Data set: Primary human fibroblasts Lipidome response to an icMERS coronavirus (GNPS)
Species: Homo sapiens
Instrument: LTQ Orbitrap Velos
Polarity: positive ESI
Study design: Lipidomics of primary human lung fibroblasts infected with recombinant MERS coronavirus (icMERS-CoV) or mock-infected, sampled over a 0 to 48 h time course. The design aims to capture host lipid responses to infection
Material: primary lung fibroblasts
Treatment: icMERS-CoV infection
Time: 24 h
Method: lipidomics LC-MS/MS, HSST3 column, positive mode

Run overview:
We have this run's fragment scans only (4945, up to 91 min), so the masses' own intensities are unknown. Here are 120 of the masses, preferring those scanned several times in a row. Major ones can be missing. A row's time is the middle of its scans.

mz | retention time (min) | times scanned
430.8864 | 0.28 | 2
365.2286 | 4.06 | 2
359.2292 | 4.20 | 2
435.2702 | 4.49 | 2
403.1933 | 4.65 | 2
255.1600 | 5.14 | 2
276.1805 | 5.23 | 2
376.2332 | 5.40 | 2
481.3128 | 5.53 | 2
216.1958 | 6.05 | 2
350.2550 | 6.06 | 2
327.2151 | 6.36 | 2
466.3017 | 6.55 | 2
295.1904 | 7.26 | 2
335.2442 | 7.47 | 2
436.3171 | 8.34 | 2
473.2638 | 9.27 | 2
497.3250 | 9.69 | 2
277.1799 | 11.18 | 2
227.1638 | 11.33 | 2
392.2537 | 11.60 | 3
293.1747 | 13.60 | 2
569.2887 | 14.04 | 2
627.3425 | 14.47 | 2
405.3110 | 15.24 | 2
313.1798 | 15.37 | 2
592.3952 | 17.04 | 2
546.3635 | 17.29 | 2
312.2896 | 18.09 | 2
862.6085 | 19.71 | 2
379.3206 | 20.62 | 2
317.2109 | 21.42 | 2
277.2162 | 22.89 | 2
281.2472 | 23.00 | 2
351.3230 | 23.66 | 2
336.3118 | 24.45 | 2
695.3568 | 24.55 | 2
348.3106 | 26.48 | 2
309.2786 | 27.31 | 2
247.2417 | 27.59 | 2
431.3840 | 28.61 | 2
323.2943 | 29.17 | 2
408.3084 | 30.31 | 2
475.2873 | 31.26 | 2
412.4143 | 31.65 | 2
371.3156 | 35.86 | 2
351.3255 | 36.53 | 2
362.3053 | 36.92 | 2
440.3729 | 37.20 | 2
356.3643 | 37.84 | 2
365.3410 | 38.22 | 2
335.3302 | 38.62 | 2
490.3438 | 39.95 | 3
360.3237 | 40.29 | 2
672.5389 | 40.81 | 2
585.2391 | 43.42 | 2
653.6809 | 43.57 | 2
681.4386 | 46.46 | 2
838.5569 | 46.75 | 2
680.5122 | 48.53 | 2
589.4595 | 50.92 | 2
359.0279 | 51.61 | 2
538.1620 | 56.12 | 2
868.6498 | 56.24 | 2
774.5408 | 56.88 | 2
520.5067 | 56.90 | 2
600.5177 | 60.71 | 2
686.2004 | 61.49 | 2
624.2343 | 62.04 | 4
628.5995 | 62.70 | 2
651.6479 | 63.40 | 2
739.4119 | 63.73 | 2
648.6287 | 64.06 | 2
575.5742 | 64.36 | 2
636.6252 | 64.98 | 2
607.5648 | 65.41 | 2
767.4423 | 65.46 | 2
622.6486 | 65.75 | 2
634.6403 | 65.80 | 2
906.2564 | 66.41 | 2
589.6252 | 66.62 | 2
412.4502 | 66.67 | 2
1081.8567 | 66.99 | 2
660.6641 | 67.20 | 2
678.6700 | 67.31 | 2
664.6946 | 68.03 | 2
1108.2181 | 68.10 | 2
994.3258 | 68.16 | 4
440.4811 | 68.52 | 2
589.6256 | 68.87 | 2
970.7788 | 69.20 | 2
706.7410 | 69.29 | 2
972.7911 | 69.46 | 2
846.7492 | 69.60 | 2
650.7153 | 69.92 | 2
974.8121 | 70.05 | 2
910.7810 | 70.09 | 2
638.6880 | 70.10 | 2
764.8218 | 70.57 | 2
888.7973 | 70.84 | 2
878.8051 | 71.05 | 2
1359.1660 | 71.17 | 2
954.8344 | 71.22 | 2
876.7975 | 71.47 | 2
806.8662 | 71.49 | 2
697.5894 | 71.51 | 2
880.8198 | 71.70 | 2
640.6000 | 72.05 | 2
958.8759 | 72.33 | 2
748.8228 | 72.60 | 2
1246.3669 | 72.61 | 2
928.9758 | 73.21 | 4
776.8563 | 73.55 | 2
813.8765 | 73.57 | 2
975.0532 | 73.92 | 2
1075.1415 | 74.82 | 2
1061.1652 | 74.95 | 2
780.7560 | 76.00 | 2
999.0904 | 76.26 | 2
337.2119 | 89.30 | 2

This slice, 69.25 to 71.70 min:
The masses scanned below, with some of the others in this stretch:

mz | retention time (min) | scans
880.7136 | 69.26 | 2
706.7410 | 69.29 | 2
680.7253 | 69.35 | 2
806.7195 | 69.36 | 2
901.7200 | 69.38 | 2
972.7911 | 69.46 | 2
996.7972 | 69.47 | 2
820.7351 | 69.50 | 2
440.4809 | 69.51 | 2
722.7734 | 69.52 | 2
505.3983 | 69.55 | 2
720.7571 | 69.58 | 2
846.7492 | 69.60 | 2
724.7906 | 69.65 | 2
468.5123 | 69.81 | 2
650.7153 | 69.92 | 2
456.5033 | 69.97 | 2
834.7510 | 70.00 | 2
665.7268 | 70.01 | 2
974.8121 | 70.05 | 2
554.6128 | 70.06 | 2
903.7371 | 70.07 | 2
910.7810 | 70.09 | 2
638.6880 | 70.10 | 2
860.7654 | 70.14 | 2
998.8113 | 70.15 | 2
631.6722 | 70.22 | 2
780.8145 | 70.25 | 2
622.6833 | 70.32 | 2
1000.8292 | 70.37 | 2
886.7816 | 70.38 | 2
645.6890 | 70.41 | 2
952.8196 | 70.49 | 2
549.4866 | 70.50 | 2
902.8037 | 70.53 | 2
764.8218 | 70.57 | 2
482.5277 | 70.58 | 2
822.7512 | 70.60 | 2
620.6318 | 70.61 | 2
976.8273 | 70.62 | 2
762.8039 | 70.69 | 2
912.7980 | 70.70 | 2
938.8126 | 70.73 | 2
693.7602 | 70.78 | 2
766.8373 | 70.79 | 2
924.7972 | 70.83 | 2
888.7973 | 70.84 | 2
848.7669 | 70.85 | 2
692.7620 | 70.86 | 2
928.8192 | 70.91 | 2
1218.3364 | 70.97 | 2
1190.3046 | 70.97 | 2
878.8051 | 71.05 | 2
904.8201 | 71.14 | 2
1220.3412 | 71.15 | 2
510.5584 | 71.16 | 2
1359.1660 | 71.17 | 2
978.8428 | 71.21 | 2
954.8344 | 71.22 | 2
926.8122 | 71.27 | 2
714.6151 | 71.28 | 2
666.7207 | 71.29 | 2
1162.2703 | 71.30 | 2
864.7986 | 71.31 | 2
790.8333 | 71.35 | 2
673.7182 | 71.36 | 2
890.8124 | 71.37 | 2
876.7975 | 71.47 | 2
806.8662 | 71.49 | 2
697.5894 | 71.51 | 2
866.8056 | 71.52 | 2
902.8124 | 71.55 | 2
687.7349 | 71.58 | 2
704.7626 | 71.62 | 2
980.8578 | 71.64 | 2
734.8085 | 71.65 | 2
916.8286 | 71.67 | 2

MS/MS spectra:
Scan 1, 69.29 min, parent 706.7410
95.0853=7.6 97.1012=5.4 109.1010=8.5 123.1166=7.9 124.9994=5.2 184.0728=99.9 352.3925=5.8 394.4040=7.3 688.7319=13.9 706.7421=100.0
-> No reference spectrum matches. No formula scored well. Neutral losses: H2O to 688.7319. Small ions: 123.1166 C9H15+, 109.1010 C8H13+, 97.1012 C7H13+, 95.0853 C7H11+.

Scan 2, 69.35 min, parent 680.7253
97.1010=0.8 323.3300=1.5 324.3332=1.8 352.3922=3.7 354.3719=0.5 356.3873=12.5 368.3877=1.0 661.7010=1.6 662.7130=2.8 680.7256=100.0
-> Precursor ion composition C45H94NO2+; no structure assigned.
Peak assignments:
  680.7256 precursor
  662.7130 C45H92NO+
  368.3877 C24H50NO+
  356.3873 C23H50NO+
  354.3719 C23H48NO+
  352.3922 C24H50N+
  323.3300 C22H43O+
  97.1010 C7H13+

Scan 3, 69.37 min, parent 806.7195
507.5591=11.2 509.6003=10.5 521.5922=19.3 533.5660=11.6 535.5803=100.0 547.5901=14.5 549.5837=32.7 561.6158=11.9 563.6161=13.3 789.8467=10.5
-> Ion formula C50H96NO6+; adduct and structure open. (p = 0.96). Class: Glycerolipids. This scan alone may not settle the call.
Peak assignments:
  563.6161 C39H79O+
  535.5803 C37H75O+
  533.5660 C37H73O+

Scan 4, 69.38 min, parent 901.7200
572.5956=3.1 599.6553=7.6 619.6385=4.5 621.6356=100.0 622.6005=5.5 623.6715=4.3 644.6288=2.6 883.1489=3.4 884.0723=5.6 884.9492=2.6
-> Best ion formula, uncertain: C57H98NaO6+.
Peak assignments:
  623.6715 C42H87O2+
  621.6356 C45H81+
  619.6385 C42H83O2+

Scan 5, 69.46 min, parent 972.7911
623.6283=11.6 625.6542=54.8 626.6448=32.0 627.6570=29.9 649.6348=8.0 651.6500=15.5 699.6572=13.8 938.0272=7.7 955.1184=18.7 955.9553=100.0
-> Ion formula C63H106NO6+; adduct and structure open. This scan alone may not settle the call.

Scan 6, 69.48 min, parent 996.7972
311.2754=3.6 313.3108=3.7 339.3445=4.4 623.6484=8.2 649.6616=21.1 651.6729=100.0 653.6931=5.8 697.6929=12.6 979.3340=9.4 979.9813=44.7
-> Best ion formula, uncertain: C65H106NO6+.

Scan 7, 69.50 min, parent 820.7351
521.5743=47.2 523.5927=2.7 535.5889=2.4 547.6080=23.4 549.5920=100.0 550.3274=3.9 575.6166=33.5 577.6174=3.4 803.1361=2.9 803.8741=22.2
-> Ion formula C51H98NO6+; adduct and structure open. (p = 0.98). Class: Glycerolipids. This scan alone may not settle the call.
Peak assignments:
  549.5920 C38H77O+

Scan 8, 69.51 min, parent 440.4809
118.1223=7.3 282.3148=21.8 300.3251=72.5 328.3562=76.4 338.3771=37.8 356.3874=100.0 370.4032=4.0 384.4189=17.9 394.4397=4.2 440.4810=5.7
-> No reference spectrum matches. Candidate ion formulas, none certain: C29H62NO+ 0.82. If right, neutral C29H61NO, [M+H]+. If C29H62NO+: fragment formulas: 394.4397 C27H56N+, 384.4189 C25H54NO+, 370.4032 C24H52NO+, 356.3874 C23H50NO+, 338.3771 C23H48N+, 328.3562 C21H46NO+, 300.3251 C19H42NO+, 282.3148 C19H40N+, 118.1223 C6H16NO+. Neutral losses: C4H8 to 384.4189.

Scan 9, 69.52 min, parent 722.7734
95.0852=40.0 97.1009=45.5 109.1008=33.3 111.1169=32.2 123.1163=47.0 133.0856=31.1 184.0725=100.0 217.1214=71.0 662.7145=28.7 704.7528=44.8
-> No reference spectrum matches. No formula scored well. Small ions: 111.1169 C8H15+, 109.1008 C8H13+, 97.1009 C7H13+, 95.0852 C7H11+.

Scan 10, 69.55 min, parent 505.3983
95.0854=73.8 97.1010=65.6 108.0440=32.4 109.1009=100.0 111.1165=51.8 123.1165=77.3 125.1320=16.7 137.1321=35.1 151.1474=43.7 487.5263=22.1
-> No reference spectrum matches. Candidate ion formulas, none certain: C30H53N2O4+ 0.29. Small ions: 137.1321 C10H17+, 125.1320 C9H17+, 123.1165 C9H15+, 111.1165 C8H15+, 109.1009 C8H13+, 97.1010 C7H13+, 95.0854 C7H11+.

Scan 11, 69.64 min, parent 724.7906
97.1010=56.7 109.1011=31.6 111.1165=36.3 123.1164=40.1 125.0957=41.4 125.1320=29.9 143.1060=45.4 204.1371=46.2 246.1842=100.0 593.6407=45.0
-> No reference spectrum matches. No formula scored well. Small ions: 125.1320 C9H17+, 123.1164 C9H15+, 111.1165 C8H15+, 109.1011 C8H13+, 97.1010 C7H13+.

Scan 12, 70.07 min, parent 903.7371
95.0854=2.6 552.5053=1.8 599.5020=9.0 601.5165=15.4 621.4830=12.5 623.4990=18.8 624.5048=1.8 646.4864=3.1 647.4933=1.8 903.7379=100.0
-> C57H100NaO6+; most likely C57H100O6 as [M+Na]+. No structure assigned. (p = 0.93). Class: Glycerolipids.
Peak assignments:
  903.7379 precursor
  95.0854 C7H11+

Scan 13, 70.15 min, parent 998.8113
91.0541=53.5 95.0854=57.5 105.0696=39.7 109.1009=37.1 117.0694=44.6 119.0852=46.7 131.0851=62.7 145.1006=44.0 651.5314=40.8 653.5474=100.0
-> Lipid: TG 62:11 (C65H104O6, [M+NH4]+).
Peak assignments:
  653.5474 C43H73O4+
  651.5314 C43H71O4+
  145.1006 C11H13+
  131.0851 C10H11+
  119.0852 C9H11+
  117.0694 C9H9+
  109.1009 C8H13+
  105.0696 C8H9+
  95.0854 C7H11+
  91.0541 C7H7+

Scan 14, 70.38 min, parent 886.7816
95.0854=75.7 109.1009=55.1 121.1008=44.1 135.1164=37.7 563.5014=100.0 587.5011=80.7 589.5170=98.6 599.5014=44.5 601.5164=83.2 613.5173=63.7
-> triacylglycerol; TG 53:4; C56H100O6; [M+NH4]+.
Peak assignments:
  613.5173 C40H69O4+
  601.5164 C39H69O4+
  599.5014 C39H67O4+
  589.5170 C38H69O4+
  587.5011 C38H67O4+
  563.5014 C36H67O4+
  135.1164 C10H15+
  121.1008 C9H13+
  109.1009 C8H13+
  95.0854 C7H11+

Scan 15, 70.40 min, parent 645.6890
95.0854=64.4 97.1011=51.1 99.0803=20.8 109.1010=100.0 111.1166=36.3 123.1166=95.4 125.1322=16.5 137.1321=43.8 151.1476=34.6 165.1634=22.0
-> Best ion formula, uncertain: C45H89O+. (p = 0.56).
Peak assignments:
  165.1634 C12H21+
  151.1476 C11H19+
  137.1321 C10H17+
  125.1322 C9H17+
  123.1166 C9H15+
  111.1166 C8H15+
  109.1010 C8H13+
  99.0803 C6H11O+
  97.1011 C7H13+
  95.0854 C7H11+

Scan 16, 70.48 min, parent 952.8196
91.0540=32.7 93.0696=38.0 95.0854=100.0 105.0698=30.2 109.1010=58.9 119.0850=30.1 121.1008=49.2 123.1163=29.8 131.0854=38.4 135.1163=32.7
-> Best ion formula, uncertain: C61H108NO6+.

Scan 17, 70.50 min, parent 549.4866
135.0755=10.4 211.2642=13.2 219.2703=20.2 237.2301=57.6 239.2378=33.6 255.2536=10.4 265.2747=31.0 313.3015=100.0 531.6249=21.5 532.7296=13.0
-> Ion formula C35H65O4+; adduct and structure open. This scan alone may not settle the call.

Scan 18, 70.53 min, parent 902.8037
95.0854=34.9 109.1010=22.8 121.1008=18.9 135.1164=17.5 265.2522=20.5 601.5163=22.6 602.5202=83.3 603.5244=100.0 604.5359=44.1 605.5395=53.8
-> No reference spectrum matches. No formula scored well. Small ions: 135.1164 C10H15+, 121.1008 C9H13+, 109.1010 C8H13+, 95.0854 C7H11+.

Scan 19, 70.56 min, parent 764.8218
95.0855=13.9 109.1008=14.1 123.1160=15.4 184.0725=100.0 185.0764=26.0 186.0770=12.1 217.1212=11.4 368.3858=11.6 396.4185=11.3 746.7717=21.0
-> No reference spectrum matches. No formula scored well. Small ions: 109.1008 C8H13+, 95.0855 C7H11+.

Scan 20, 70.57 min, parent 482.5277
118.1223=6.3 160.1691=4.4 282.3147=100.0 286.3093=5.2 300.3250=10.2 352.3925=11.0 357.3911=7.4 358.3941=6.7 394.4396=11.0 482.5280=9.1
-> Ion formula C32H68NO+; adduct and structure open. (p = 0.99).
Peak assignments:
  482.5280 precursor
  394.4396 C27H56N+
  352.3925 C24H50N+
  300.3250 C19H42NO+
  286.3093 C18H40NO+
  282.3147 C19H40N+
  160.1691 C9H22NO+
  118.1223 C6H16NO+

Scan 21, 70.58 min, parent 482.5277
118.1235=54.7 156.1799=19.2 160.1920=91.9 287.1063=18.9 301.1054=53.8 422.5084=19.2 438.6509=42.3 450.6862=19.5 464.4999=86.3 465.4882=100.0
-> Ion formula C32H68NO+; adduct and structure open. This scan alone may not settle the call. Much of the strong signal is not assigned to this ion.

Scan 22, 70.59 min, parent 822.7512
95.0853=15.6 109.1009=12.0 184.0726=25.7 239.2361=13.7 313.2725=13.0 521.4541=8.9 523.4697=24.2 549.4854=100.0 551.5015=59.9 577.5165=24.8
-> triacylglycerol; TG 48:1; C51H96O6; [M+NH4]+.
Peak assignments:
  577.5165 C37H69O4+
  551.5015 C35H67O4+
  549.4854 C35H65O4+
  523.4697 C33H63O4+
  521.4541 C33H61O4+
  313.2725 C19H37O3+
  239.2361 C16H31O+
  109.1009 C8H13+
  95.0853 C7H11+

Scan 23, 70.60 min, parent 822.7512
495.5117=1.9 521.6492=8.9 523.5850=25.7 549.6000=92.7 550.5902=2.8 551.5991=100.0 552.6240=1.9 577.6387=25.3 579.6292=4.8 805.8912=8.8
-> Best ion formula, uncertain: C51H100NO6+. This scan alone may not settle the call. (p = 0.79).
Peak assignments:
  549.6000 C38H77O+

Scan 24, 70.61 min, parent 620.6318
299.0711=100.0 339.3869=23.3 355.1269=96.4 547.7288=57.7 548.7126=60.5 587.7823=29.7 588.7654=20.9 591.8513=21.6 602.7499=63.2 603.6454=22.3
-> Ion formula C41H82NO2+; adduct and structure open. This scan alone may not settle the call.

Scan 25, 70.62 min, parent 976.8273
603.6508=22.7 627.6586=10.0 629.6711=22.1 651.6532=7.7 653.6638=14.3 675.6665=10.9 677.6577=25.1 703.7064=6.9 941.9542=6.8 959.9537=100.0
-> Best ion formula, uncertain: C63H110NO6+. Much of the strong signal is not assigned to this ion.

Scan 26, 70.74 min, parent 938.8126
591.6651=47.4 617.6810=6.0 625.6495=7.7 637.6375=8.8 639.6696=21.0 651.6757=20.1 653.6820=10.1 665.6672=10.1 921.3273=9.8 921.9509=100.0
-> Best ion formula, uncertain: C60H108NO6+. (p = 0.83).
Peak assignments:
  653.6820 C43H89O3+
  651.6757 C47H87+
  625.6495 C41H85O3+

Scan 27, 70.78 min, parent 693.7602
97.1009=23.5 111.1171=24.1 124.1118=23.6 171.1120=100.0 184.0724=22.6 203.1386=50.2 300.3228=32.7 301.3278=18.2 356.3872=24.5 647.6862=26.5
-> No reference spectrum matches. No formula scored well. Small ions: 124.1118 C8H14N+, 111.1171 C8H15+, 97.1009 C7H13+.

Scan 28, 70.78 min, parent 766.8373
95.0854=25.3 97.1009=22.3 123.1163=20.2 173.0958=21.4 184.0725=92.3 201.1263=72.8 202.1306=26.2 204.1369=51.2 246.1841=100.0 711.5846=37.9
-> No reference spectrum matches. No formula scored well. Small ions: 123.1163 C9H15+, 97.1009 C7H13+, 95.0854 C7H11+.

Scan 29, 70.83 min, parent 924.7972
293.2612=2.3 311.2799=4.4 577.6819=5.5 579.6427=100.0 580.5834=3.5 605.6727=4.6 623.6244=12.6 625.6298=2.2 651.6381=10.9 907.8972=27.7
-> Best ion formula, uncertain: C59H106NO6+.
Peak assignments:
  651.6381 C46H83O+
  579.6427 C40H83O+

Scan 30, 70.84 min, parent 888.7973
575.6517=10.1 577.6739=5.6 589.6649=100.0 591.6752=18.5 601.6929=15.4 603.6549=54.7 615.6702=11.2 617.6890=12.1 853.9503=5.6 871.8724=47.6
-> Best ion formula, uncertain: C56H106NO6+.
Peak assignments:
  617.6890 C44H89+
  591.6752 C42H87+
  589.6649 C42H85+
  575.6517 C41H83+

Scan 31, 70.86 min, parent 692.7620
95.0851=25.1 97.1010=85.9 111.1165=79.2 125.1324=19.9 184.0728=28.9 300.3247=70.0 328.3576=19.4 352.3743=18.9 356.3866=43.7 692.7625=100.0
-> Likely inorganic or metal-containing ion. This scan alone may not settle the call. (p = 0.76)

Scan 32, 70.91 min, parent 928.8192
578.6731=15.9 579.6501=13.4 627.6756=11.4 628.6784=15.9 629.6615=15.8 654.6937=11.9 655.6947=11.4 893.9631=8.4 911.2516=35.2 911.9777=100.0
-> Best ion formula, uncertain: C59H108NO6+. The selected precursor is its M+2 isotope peak.

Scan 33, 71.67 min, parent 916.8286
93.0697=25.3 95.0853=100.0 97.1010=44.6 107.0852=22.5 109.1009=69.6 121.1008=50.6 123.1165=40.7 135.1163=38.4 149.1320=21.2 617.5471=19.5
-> C58H110NO6+; most likely C58H106O6 as [M+NH4]+. No structure assigned. (p = 0.99). Class: Glycerolipids.
Peak assignments:
  617.5471 C40H73O4+
  149.1320 C11H17+
  135.1163 C10H15+
  123.1165 C9H15+
  121.1008 C9H13+
  109.1009 C8H13+
  107.0852 C8H11+
  97.1010 C7H13+
  95.0853 C7H11+
  93.0697 C7H9+

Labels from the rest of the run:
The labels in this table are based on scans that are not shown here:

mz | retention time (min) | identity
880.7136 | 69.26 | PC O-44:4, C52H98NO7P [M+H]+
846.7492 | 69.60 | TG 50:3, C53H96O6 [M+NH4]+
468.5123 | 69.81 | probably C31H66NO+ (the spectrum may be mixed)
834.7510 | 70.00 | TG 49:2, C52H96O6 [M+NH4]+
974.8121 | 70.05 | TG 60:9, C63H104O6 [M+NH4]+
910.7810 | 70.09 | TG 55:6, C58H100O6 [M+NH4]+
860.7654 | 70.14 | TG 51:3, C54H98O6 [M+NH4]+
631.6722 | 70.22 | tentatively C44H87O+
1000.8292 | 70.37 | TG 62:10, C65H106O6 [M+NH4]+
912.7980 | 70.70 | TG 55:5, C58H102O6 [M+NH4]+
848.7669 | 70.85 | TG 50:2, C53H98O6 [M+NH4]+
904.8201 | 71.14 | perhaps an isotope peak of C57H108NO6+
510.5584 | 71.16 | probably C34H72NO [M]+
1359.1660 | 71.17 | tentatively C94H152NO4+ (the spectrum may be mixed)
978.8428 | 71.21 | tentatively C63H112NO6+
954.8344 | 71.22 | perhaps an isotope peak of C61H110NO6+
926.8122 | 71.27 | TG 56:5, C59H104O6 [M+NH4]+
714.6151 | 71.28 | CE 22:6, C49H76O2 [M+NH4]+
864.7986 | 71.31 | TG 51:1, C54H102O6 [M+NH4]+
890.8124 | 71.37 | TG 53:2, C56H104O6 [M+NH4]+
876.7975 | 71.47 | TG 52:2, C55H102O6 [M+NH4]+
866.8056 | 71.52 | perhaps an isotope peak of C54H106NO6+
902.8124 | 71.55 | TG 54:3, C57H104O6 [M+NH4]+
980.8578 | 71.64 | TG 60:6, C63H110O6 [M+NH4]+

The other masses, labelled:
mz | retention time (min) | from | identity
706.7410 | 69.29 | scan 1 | no label
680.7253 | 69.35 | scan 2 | C45H94NO2+
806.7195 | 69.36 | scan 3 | probably C50H96NO6+
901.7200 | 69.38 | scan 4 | tentatively C57H98NaO6+
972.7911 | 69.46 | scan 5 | probably C63H106NO6+
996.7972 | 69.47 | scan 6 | tentatively C65H106NO6+
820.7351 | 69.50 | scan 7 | probably C51H98NO6+
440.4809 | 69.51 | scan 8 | no label
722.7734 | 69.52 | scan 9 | no label
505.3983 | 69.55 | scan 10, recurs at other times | no label (perhaps background, or a peak's tail)
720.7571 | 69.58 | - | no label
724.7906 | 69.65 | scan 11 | no label
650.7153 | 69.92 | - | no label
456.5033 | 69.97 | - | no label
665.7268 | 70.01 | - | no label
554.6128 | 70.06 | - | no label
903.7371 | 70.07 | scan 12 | probably C57H100O6 [M+Na]+
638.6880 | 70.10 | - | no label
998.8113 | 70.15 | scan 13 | TG 62:11, C65H104O6 [M+NH4]+
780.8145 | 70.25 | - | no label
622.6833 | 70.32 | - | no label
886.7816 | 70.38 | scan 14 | TG 53:4, C56H100O6 [M+NH4]+
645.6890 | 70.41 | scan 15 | tentatively C45H89O+
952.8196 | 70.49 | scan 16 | perhaps an isotope peak of C61H108NO6+
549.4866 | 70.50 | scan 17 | probably C35H65O4+
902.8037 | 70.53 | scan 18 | no label
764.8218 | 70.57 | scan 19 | no label
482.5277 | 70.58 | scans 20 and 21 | C32H68NO+
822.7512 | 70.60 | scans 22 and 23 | TG 48:1, C51H96O6 [M+NH4]+
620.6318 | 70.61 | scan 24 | probably C41H82NO2+
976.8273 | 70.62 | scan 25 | tentatively C63H110NO6+ (the spectrum may be mixed)
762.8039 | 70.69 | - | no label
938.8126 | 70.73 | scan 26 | tentatively C60H108NO6+
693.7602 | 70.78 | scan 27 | no label
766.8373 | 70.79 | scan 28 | no label
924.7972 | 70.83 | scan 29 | tentatively C59H106NO6+
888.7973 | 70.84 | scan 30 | tentatively C56H106NO6+
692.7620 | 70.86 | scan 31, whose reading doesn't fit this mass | no label
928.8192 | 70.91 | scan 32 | perhaps an isotope peak of C59H108NO6+
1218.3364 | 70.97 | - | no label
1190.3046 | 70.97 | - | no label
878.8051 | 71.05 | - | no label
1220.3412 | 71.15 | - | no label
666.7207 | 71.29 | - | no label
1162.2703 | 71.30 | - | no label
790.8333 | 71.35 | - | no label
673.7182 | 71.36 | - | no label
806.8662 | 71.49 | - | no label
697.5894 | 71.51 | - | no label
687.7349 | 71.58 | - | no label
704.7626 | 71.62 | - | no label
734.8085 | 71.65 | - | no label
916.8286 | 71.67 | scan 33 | probably C58H106O6 [M+NH4]+